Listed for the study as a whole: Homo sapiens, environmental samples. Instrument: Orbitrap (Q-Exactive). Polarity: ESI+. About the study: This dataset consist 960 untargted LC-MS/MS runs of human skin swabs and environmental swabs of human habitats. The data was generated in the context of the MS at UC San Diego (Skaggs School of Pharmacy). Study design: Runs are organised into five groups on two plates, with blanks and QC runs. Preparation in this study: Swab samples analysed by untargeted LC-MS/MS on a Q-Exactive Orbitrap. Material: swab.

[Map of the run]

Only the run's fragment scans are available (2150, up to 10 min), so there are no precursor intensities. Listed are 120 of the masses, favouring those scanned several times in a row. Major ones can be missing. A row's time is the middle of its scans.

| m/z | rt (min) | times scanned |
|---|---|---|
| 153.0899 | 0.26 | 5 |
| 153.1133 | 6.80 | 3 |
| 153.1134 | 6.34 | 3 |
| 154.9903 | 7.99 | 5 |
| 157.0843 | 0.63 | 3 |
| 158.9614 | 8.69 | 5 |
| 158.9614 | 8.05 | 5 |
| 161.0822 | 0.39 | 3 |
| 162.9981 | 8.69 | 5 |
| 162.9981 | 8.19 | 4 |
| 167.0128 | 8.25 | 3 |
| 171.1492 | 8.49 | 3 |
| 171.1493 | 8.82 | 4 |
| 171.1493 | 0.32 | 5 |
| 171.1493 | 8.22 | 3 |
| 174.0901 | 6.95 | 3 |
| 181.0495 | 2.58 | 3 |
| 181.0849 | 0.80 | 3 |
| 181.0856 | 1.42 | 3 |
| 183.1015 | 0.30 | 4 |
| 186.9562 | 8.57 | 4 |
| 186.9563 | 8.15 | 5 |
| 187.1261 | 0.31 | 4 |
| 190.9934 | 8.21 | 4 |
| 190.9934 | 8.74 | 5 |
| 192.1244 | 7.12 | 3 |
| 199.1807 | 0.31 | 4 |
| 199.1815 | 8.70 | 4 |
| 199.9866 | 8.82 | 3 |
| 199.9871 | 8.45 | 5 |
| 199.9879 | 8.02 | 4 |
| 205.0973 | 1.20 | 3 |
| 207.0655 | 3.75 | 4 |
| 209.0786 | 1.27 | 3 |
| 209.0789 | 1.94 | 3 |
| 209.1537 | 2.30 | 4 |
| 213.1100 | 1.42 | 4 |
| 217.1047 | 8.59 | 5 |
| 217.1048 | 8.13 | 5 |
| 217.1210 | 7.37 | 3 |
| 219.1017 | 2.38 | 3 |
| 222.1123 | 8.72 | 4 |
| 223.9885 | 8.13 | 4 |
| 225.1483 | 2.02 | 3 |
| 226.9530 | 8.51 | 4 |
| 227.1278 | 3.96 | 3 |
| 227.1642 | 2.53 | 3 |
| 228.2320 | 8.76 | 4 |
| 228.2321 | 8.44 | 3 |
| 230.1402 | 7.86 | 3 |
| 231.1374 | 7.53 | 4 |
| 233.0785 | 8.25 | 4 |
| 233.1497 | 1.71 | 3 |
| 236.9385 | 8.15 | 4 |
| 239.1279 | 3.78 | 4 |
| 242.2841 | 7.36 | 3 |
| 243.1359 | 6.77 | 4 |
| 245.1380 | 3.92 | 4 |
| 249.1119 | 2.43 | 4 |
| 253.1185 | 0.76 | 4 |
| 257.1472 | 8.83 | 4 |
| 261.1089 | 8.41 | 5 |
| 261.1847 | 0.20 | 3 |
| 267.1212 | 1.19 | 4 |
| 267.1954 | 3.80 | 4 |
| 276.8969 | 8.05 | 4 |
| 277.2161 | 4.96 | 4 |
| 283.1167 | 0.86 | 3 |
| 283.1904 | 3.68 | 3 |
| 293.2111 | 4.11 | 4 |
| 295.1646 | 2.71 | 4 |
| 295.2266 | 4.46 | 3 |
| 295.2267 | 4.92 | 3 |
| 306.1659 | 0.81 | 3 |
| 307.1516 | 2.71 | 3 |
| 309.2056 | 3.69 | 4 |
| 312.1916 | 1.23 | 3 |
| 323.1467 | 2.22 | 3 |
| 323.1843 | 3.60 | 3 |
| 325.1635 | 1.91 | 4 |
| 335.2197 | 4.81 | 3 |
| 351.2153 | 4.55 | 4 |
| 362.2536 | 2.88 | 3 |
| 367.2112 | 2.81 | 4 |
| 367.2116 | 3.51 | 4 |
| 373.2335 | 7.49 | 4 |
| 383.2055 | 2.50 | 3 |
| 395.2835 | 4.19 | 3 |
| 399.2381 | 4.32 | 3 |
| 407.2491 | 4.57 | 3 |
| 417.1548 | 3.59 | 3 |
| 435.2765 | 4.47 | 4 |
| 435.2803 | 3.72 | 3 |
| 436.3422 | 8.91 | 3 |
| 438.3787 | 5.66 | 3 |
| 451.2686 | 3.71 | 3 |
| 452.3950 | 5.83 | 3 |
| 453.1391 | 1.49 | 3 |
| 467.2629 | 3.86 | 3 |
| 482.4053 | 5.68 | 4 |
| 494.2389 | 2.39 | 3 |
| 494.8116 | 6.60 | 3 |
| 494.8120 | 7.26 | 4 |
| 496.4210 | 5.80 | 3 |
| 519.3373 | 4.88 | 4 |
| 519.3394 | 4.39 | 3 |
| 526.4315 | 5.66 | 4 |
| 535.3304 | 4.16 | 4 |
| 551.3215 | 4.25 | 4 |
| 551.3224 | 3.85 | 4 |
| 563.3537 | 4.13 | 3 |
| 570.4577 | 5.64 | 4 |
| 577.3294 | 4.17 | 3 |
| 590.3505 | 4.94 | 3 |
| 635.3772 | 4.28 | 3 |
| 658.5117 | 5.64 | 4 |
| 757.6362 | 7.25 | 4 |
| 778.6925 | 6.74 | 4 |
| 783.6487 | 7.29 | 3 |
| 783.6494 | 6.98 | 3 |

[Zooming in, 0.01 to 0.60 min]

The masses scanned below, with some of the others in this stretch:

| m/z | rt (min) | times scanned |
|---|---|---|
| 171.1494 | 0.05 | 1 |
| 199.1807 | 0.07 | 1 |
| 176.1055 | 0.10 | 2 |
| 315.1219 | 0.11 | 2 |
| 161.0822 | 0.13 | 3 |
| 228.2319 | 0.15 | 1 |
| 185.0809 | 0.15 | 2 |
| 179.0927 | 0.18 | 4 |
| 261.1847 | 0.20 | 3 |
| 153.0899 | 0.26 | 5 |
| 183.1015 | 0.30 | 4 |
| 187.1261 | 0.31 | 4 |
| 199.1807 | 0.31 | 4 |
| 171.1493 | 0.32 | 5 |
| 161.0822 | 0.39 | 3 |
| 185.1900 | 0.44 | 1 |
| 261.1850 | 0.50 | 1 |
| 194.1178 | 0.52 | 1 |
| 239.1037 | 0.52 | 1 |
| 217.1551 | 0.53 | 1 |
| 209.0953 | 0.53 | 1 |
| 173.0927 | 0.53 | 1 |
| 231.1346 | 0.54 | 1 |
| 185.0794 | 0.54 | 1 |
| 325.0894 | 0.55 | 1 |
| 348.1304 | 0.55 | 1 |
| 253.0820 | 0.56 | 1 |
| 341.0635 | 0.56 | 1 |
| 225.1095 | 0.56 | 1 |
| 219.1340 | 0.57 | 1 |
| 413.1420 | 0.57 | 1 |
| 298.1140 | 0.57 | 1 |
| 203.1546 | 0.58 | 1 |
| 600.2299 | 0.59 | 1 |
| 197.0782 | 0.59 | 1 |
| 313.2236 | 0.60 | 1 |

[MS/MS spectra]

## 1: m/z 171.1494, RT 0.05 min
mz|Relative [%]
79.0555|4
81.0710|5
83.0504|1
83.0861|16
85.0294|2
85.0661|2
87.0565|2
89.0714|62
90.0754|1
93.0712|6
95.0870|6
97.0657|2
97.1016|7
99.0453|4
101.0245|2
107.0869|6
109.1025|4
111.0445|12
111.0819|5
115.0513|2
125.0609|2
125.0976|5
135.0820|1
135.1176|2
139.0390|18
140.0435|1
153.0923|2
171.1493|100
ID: Peaks explained: 97.1016 C7H13+, 89.0714 C3H9N2O+, 83.0861 C6H11+. Likely formula C9H18N2O ([M+H]+, ion C9H19N2O+).
Structure candidates for C9H18N2O [M+H]+, most likely first:
3-Cyclohexyl-1,1-dimethylurea, CN(C)C(=O)NC1CCCCC1: 0.25
1-Cyclohexyl-3-ethylurea, CCNC(=O)NC1CCCCC1: 0.05
something else: 0.70

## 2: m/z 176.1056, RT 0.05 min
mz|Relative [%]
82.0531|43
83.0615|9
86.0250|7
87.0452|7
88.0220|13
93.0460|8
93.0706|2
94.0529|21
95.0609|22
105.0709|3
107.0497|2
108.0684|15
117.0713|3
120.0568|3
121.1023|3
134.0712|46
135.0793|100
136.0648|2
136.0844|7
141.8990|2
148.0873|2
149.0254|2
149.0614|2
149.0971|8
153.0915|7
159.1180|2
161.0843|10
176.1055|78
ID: By mass alone: 134.0712 C7H8N3+. No confident formula. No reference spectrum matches.

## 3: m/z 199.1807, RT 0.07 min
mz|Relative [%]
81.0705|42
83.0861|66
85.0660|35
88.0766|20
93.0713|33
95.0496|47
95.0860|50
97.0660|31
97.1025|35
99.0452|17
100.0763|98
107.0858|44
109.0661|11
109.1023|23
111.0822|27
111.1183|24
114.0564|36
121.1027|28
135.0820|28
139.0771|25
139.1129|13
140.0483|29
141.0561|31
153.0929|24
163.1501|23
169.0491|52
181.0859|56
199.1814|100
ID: Composition C11H23N2O+; not identified further. This ion alone may not settle the call.

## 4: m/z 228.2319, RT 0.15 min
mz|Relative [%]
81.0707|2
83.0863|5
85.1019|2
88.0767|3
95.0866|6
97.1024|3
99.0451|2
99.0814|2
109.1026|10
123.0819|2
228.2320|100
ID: Fragments: 88.0767 C4H10NO+, 83.0863 C6H11+, 81.0707 C6H9+. Tentative composition C14H30NO+.

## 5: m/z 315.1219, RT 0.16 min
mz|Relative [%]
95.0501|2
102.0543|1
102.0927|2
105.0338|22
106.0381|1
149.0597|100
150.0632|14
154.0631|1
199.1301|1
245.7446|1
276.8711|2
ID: Peaks explained: 149.0597 C9H9O2+, 105.0338 C7H5O+. Likely Diethylene glycol dibenzoate, O=C(OCCOCCOC(=O)c1ccccc1)c1ccccc1 or a close isomer (C18H18O5, [M+H]+).
Structure candidates for C18H18O5 [M+H]+, most likely first:
Diethylene glycol dibenzoate, O=C(OCCOCCOC(=O)c1ccccc1)c1ccccc1: 0.42
something else: 0.58

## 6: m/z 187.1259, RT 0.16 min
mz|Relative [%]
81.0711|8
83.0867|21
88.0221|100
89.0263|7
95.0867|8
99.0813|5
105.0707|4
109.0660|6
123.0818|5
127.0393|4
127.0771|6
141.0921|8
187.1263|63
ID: Tentatively 3-cyclohexyl-1,1-dimethylthiourea, CN(C)C(=S)NC1CCCCC1 (C9H18N2S, [M+H]+).
Structure candidates for C9H18N2S [M+H]+, most likely first:
3-cyclohexyl-1,1-dimethylthiourea, CN(C)C(=S)NC1CCCCC1: 0.64
something else: 0.36

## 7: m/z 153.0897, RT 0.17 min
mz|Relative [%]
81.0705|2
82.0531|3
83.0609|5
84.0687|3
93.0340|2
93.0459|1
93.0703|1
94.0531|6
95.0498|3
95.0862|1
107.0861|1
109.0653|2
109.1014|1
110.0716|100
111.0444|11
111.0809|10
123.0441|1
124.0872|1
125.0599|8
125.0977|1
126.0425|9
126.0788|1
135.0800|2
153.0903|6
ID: Assigned product ions: 125.0599 C7H9O2+, 111.0809 C7H11O+, 111.0444 C6H7O2+. Likely formula C9H12O2 ([M+H]+, ion C9H13O2+).

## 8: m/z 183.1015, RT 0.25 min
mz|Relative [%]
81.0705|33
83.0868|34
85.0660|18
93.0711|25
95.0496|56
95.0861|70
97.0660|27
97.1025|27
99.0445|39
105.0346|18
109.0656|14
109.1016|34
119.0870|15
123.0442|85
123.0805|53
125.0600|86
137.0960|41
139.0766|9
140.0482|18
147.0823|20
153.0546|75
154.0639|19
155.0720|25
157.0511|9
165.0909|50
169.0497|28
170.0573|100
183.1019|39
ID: Neutral losses: H2O to 165.0909, CH2O2 to 137.0960, C2H2O3 to 109.1016. Fragments: 153.0546 C8H9O3+, 125.0600 C7H9O2+, 123.0442 C7H7O2+. Likely formula C10H14O3 ([M+H]+, ion C10H15O3+).

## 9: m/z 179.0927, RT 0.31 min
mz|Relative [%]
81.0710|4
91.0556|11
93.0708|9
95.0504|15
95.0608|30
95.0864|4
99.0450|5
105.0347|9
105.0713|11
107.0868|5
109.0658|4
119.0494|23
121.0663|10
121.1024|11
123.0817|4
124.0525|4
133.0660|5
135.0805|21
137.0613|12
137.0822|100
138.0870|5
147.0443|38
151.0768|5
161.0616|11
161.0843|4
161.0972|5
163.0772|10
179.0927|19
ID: Neutral losses: C2H2O to 137.0822. Tentative composition C8H11N4O+. This scan alone may not settle the call.

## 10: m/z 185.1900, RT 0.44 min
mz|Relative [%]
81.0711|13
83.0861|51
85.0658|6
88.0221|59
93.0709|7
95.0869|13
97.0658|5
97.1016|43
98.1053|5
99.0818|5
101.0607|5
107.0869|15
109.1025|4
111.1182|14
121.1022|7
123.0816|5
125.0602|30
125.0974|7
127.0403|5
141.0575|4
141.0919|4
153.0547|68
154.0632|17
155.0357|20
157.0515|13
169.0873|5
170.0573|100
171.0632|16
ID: Fragments: 97.1016 C7H13+, 85.0658 C5H9O+, 83.0861 C6H11+. Likely formula C12H24O ([M+H]+, ion C12H25O+). Some main peaks are unassigned, so the spectrum may be mixed.

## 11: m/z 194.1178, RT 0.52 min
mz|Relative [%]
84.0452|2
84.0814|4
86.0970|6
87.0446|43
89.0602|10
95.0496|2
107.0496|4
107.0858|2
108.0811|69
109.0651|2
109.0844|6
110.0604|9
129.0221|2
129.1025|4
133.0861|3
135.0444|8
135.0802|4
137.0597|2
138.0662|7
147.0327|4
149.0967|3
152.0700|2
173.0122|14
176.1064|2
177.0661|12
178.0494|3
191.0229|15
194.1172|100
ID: Neutral losses: C3H9N to 135.0444. Composition C11H16NO2+; not identified further. This scan alone may not settle the call.

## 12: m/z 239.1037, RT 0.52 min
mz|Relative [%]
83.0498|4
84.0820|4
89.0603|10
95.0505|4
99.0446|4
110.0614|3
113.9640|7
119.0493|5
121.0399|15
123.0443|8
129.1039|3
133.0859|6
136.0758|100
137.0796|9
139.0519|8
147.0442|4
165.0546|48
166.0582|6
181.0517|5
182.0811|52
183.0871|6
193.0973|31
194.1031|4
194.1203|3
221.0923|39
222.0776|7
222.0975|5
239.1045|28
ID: Assigned product ions: 182.0811 C9H12NO3+, 165.0546 C9H9O3+, 136.0758 C8H10NO+. Formula C11H14N2O4, ion [M+H]+. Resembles Gly-Tyr (c1cc(O)ccc1CC(NC(=O)CN)C(=O)O) but not peak for peak; possibly an isomer.

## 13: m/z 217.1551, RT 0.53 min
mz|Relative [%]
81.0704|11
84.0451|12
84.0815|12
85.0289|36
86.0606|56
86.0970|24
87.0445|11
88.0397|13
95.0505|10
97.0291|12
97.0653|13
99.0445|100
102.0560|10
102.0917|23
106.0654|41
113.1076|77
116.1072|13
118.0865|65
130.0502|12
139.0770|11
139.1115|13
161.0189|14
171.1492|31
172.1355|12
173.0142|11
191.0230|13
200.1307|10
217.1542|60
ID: Fragment formulas: 118.0865 C5H12NO2+, 113.1076 C6H13N2+, 99.0445 C5H7O2+, 86.0606 C4H8NO+. Tentative composition C10H21N2O3+.

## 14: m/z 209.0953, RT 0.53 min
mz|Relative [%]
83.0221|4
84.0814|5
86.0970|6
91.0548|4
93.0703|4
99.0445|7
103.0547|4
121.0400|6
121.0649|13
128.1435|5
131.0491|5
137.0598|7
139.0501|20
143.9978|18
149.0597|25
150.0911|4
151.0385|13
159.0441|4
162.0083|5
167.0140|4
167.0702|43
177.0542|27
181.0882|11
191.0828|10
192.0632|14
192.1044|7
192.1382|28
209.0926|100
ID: Neutral losses: C6H6 to 131.0491. By mass alone: 121.0649 C8H9O+, 93.0703 C7H9+, 91.0548 C7H7+, 86.0970 C5H12N+, 84.0814 C5H10N+. No confident formula. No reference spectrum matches.

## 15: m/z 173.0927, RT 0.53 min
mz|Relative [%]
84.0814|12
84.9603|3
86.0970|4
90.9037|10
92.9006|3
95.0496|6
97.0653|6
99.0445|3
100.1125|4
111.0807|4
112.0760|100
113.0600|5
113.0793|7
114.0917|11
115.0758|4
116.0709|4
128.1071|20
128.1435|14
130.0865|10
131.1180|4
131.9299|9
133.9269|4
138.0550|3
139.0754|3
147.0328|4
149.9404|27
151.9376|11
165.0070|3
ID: Peaks explained: 130.0865 C6H12NO2+, 114.0917 C6H12NO+, 112.0760 C6H10NO+, 84.0814 C5H10N+. Likely formula C7H12N2O3 ([M+H]+, ion C7H13N2O3+).

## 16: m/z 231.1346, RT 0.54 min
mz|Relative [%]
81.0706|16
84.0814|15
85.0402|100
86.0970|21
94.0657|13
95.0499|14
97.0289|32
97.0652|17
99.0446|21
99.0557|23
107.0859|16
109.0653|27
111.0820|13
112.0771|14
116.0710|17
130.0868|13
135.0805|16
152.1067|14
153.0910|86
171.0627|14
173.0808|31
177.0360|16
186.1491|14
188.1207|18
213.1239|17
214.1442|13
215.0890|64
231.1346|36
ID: Neutral losses: H2O to 213.1239. Peaks explained: 153.0910 C9H13O2+, 97.0289 C5H5O2+, 85.0402 C3H5N2O+. Tentative composition C10H19N2O4+.

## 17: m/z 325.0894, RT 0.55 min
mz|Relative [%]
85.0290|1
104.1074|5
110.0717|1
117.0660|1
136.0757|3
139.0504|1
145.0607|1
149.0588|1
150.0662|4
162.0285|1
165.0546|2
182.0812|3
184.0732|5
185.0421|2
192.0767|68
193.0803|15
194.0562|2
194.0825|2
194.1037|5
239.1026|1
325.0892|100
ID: Tentative composition C13H18NaO8+. This scan alone may not settle the call.

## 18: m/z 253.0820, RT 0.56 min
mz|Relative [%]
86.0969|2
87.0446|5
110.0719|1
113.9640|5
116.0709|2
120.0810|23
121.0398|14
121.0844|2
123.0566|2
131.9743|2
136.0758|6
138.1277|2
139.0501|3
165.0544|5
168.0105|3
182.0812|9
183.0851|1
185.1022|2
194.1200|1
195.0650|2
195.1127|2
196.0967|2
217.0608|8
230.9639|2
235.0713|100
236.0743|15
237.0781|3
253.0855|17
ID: Fragments: 235.0713 C11H11N2O4+, 121.0398 C6H5N2O+, 120.0810 C8H10N+. Likely formula C11H12N2O5 ([M+H]+, ion C11H13N2O5+).
Structure candidates for C11H12N2O5 [M+H]+, most likely first:
O=C(O)CCCC(=O)Nc1ncccc1C(=O)O (in silico): 0.15
something else: 0.85

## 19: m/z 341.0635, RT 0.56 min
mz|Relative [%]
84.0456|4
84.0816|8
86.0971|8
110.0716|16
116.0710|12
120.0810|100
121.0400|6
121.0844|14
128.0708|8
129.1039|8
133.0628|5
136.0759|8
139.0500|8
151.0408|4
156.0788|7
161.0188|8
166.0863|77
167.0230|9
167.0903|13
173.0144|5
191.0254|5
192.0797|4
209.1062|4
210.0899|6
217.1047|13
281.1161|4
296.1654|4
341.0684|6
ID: By mass alone: 136.0759 C8H10NO+, 120.0810 C8H10N+, 116.0710 C5H10NO2+, 86.0971 C5H12N+, 84.0816 C5H10N+. Often a marker: 120.0810 (phenylalanine immonium); isomers are possible. No confident formula. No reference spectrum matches.

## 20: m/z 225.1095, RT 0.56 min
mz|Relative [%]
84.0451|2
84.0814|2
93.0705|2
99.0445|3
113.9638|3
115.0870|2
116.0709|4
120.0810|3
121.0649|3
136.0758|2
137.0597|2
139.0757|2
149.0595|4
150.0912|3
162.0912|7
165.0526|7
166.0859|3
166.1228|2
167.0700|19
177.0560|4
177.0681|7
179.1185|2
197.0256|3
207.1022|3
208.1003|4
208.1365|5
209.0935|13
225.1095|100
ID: By mass alone: 120.0810 C8H10N+, 116.0709 C5H10NO2+, 115.0870 C5H11N2O+, 99.0445 C5H7O2+. Often a marker: 120.0810 (phenylalanine immonium); isomers are possible. No confident formula. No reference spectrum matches.

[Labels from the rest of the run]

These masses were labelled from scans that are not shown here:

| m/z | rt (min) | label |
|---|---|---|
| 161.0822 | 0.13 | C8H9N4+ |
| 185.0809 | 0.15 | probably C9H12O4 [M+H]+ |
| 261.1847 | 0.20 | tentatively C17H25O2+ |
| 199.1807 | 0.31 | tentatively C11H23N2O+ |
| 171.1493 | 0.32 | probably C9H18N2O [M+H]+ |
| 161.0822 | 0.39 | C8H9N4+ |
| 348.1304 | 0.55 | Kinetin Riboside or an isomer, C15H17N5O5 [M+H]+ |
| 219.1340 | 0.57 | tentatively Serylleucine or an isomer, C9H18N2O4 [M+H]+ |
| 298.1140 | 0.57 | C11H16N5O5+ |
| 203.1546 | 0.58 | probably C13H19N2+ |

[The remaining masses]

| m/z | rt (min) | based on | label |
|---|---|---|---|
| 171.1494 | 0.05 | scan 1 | probably C9H18N2O [M+H]+ |
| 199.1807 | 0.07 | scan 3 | probably C11H23N2O+ |
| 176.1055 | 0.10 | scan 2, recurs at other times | not assigned (perhaps background, or a peak's tail) |
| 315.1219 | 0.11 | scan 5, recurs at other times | likely Diethylene glycol dibenzoate or an isomer, C18H18O5 [M+H]+, usually a lab contaminant (perhaps background, or a peak's tail) |
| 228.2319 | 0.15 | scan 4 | tentatively C14H30NO+ |
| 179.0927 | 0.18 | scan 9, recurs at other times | tentatively C8H11N4O+ (perhaps background, or a peak's tail) |
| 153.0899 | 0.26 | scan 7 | probably C9H12O2 [M+H]+ |
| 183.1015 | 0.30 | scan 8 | probably C10H14O3 [M+H]+ |
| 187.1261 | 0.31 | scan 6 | tentatively 3-cyclohexyl-1,1-dimethylthiourea, C9H18N2S [M+H]+ |
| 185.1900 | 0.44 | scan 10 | probably C12H24O [M+H]+ (the spectrum may be mixed) |
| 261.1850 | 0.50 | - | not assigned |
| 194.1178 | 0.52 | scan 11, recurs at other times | probably C11H16NO2+ (perhaps background, or a peak's tail) |
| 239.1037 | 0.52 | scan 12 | tentatively Gly-Tyr or an isomer, C11H14N2O4 [M+H]+ |
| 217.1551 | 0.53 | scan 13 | tentatively C10H21N2O3+ |
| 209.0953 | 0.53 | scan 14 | not assigned |
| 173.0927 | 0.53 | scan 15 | probably C7H12N2O3 [M+H]+ |
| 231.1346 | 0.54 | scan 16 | tentatively C10H19N2O4+ |
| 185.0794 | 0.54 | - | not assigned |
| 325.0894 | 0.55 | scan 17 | tentatively C13H18NaO8+ |
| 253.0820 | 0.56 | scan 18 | probably C11H12N2O5 [M+H]+ |
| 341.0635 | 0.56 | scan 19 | not assigned |
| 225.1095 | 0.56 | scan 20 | not assigned |
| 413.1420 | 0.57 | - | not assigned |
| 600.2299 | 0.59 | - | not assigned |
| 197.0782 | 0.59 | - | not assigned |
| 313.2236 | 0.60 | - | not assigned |